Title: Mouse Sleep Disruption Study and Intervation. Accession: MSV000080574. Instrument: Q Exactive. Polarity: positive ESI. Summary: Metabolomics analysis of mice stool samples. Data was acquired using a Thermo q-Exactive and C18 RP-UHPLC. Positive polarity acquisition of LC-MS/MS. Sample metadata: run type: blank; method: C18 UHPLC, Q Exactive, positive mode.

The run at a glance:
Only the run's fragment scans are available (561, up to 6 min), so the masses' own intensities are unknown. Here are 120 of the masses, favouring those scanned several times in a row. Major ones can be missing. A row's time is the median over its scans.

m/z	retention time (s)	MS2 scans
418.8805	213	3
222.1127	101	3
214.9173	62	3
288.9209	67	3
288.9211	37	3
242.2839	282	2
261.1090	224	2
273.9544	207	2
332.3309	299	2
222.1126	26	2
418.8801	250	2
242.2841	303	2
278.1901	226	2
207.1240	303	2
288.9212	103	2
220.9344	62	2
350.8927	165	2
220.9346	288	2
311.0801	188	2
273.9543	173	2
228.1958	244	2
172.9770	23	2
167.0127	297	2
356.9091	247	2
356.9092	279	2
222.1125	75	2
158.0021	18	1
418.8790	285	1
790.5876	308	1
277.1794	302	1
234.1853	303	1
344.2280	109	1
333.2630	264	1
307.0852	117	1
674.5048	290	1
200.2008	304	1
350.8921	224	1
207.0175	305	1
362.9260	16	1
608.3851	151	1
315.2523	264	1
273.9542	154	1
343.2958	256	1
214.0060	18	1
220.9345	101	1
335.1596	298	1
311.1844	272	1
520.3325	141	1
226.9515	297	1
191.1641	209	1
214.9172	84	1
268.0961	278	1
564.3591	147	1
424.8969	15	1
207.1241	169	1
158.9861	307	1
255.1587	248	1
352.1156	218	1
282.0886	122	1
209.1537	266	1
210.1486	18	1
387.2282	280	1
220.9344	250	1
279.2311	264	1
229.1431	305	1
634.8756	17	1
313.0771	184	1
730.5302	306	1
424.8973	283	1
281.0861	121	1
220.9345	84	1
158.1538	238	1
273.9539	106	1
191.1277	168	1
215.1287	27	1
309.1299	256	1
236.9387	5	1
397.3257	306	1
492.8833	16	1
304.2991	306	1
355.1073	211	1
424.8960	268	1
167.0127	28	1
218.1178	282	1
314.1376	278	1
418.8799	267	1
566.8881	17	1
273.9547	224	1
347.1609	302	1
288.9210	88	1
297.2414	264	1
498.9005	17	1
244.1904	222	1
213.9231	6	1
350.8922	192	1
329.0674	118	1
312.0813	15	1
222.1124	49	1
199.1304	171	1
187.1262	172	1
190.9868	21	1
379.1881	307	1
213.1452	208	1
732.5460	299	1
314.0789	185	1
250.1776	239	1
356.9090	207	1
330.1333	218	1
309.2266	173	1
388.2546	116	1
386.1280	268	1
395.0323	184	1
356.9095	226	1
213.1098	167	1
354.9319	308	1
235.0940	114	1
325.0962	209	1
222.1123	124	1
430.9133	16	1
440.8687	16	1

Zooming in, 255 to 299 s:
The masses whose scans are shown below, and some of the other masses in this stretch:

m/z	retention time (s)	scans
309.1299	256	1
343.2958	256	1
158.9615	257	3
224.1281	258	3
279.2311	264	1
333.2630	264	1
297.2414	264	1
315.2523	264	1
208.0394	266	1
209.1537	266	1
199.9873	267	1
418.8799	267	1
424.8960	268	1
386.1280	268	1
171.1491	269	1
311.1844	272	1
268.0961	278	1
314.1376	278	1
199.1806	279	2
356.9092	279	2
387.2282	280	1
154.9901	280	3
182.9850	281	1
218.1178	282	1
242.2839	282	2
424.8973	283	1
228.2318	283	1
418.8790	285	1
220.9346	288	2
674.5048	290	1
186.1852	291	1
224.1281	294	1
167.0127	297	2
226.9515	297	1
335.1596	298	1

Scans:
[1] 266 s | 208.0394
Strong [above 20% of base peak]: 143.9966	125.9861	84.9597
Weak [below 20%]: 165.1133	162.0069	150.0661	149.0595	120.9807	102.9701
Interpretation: Reads as calcium adduct ion (CaC7H10N3O2+). Estimated probability 0.80.

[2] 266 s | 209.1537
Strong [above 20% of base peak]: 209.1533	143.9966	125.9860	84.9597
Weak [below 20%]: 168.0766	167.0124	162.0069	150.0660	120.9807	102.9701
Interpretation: Best ion formula, uncertain: C13H21O2+. This ion alone may not settle the call. Much of the strong signal is not assigned to this ion.

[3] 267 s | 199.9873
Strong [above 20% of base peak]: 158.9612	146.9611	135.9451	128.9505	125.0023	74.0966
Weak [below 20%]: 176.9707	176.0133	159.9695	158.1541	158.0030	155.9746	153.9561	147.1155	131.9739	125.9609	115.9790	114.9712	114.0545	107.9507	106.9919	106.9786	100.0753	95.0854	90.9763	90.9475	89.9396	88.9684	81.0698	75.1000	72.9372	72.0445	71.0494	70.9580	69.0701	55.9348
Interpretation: Likely inorganic or metal-containing ion. Estimated probability 0.80.

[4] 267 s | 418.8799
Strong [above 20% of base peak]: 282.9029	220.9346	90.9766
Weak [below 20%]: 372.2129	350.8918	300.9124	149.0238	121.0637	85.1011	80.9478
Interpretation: Likely inorganic or metal-containing ion. Estimated probability 0.80.

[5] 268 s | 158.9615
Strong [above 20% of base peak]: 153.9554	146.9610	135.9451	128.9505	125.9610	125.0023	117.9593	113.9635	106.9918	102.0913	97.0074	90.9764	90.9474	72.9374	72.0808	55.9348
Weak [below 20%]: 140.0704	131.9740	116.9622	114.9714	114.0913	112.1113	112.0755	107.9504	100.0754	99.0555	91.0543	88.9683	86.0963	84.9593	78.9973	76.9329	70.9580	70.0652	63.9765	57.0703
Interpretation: Likely salt cluster ion. Estimated probability 0.80.

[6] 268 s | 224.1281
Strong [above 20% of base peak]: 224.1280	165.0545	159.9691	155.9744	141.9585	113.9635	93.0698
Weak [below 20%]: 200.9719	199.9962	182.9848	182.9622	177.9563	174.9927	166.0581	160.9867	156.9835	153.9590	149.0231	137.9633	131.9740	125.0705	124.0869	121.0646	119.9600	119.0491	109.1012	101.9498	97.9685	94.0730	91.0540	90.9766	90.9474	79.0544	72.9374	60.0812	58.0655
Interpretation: Ion formula C12H18NO3+; adduct and structure open.

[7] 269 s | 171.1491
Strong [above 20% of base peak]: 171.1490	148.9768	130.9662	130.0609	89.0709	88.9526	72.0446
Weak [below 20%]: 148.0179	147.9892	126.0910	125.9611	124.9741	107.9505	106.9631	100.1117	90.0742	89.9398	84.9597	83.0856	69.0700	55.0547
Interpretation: Likely formula C9H18N2O ([M+H]+, ion C9H19N2O+). Estimated probability 0.88.
Structure candidates for C9H18N2O [M+H]+, most likely first: 3-Cyclohexyl-1,1-dimethylurea, CN(C)C(=O)NC1CCCCC1 (0.32); 1-Cyclohexyl-3-ethylurea, CCNC(=O)NC1CCCCC1 (0.04); other (0.64)
Peak assignments: 171.1490 = precursor; 89.0709 = C3H9N2O+ (C6H10 lost); 83.0856 = C6H11+ (C3H8N2O lost); 72.0446 = C3H6NO+ (C6H13N lost); 55.0547 = C4H7+ (C5H12N2O lost)

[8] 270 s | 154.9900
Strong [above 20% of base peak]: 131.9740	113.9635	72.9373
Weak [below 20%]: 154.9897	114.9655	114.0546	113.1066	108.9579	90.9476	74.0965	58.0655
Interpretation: Likely inorganic or metal-containing ion. Estimated probability 0.80.

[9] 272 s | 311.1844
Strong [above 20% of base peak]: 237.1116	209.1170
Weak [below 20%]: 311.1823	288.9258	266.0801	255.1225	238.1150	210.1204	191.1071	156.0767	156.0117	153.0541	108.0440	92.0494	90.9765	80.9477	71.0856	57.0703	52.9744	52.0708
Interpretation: Likely formula C17H26O5 ([M+H]+, ion C17H27O5+). Estimated probability 0.80.
Peak assignments: 311.1823 = precursor; 255.1225 = C13H19O5+ (C4H8 lost); 237.1116 = C13H17O4+ (C4H10O lost); 209.1170 = C12H17O3+ (C5H10O2 lost); 191.1071 = C12H15O2+ (C5H12O3 lost); 153.0541 = C8H9O3+ (C9H18O2 lost); 57.0703 = C4H9+

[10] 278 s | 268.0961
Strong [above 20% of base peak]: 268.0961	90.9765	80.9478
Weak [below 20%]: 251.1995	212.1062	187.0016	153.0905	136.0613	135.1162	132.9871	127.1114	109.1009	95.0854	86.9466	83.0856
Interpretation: Best ion formula, uncertain: C16H14NO3+. This scan alone may not settle the call.

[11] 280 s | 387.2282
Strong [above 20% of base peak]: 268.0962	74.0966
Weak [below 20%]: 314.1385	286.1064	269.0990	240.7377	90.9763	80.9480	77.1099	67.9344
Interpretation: Likely formula C22H30N2O4 ([M+H]+, ion C22H31N2O4+). Estimated probability 0.89.
Peak assignments: 314.1385 = C18H20NO4+ (C4H11N lost); 286.1064 = C16H16NO4+ (C6H15N lost); 74.0966 = C4H12N+

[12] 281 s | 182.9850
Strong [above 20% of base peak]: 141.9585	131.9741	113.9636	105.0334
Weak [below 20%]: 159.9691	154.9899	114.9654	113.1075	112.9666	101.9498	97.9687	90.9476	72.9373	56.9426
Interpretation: Likely inorganic or metal-containing ion. Estimated probability 0.80.

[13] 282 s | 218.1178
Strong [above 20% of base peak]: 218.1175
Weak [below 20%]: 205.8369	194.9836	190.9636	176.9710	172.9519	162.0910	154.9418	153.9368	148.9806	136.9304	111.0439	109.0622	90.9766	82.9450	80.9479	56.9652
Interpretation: Likely inorganic or metal-containing ion. Estimated probability 0.80.

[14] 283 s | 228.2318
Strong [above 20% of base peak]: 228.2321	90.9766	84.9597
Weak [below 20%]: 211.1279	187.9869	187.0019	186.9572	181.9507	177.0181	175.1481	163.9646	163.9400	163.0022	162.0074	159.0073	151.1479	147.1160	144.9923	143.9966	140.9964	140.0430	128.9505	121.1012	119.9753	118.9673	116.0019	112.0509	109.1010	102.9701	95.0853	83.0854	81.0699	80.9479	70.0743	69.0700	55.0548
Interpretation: Best ion formula, uncertain: C14H30NO+. This spectrum alone may not be enough to confirm it. Much of the strong signal is not assigned to this ion.

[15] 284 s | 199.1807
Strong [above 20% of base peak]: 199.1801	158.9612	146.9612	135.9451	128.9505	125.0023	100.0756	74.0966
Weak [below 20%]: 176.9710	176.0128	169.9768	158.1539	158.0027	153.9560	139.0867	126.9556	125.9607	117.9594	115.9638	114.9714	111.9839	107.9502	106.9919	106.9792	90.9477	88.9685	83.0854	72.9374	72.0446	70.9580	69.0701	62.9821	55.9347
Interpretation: Best ion formula, uncertain: C11H23N2O+. This scan alone may not settle the call. Much of the strong signal is not assigned to this ion.

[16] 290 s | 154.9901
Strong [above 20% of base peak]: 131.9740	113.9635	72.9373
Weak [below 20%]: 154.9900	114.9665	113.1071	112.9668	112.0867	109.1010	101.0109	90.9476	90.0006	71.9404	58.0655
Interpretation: Likely inorganic or metal-containing ion. Estimated probability 0.80.

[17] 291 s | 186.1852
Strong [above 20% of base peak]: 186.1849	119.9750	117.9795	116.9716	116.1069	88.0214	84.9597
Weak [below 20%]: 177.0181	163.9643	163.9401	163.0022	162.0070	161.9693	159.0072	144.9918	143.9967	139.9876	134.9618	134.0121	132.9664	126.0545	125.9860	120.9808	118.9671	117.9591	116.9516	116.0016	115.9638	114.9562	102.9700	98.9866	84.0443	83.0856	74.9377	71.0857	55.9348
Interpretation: Likely formula C11H23NO ([M+H]+, ion C11H24NO+). Much of the strong signal is not assigned to this ion.

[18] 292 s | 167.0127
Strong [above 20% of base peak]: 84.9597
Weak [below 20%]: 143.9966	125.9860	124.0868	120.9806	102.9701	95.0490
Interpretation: Likely inorganic or metal-containing ion. Estimated probability 0.80.

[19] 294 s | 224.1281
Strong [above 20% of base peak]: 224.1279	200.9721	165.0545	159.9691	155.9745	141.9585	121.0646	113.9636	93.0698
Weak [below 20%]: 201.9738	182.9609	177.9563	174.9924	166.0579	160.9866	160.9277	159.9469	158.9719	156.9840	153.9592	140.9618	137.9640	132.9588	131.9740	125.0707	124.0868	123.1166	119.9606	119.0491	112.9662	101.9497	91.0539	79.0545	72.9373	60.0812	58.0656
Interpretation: Ion formula C12H18NO3+; adduct and structure open. This scan alone may not settle the call. Much of the strong signal is not assigned to this ion.

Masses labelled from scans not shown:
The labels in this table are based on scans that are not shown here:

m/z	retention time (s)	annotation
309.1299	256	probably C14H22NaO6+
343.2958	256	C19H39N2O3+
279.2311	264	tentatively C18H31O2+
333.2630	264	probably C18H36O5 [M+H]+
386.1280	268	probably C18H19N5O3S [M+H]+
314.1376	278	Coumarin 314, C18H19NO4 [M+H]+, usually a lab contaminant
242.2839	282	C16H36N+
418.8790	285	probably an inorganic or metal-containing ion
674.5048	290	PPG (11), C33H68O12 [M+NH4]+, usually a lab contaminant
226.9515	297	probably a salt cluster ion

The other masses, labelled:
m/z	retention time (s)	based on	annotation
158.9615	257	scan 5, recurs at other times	probably a salt cluster ion (perhaps background, or a peak's tail)
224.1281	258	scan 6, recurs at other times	probably C12H18NO3+ (perhaps background, or a peak's tail)
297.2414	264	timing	probably [M+H-2H2O]+ of the molecule that gives 333.2630 (C18H36O5)
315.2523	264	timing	probably [M+H-H2O]+ of the molecule that gives 333.2630 (C18H36O5)
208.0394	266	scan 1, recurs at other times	probably a calcium adduct ion (perhaps background, or a peak's tail)
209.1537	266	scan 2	tentatively C13H21O2+ (the spectrum may be mixed)
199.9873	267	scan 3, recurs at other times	probably an inorganic or metal-containing ion (perhaps background, or a peak's tail)
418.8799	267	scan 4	probably an inorganic or metal-containing ion
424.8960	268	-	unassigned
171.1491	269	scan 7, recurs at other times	probably C9H18N2O [M+H]+ (perhaps background, or a peak's tail)
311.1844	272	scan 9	probably C17H26O5 [M+H]+
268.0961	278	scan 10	tentatively C16H14NO3+
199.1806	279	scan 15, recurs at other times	tentatively C11H23N2O+ (the spectrum may be mixed) (perhaps background, or a peak's tail)
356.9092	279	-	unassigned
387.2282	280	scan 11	probably C22H30N2O4 [M+H]+
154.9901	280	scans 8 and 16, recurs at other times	probably an inorganic or metal-containing ion (perhaps background, or a peak's tail)
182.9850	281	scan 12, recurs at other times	probably an inorganic or metal-containing ion (perhaps background, or a peak's tail)
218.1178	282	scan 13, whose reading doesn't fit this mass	unassigned
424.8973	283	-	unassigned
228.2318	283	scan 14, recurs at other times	tentatively C14H30NO+ (the spectrum may be mixed) (perhaps background, or a peak's tail)
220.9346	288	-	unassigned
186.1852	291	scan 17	probably C11H23NO [M+H]+ (the spectrum may be mixed)
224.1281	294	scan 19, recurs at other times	probably C12H18NO3+ (the spectrum may be mixed) (perhaps background, or a peak's tail)
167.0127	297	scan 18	probably an inorganic or metal-containing ion
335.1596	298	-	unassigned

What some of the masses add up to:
- At 264 s, 3 masses probably come from one molecule, C18H36O5: 333.2630 [M+H]+, 315.2523 [M+H-H2O]+ and 297.2414 [M+H-2H2O]+.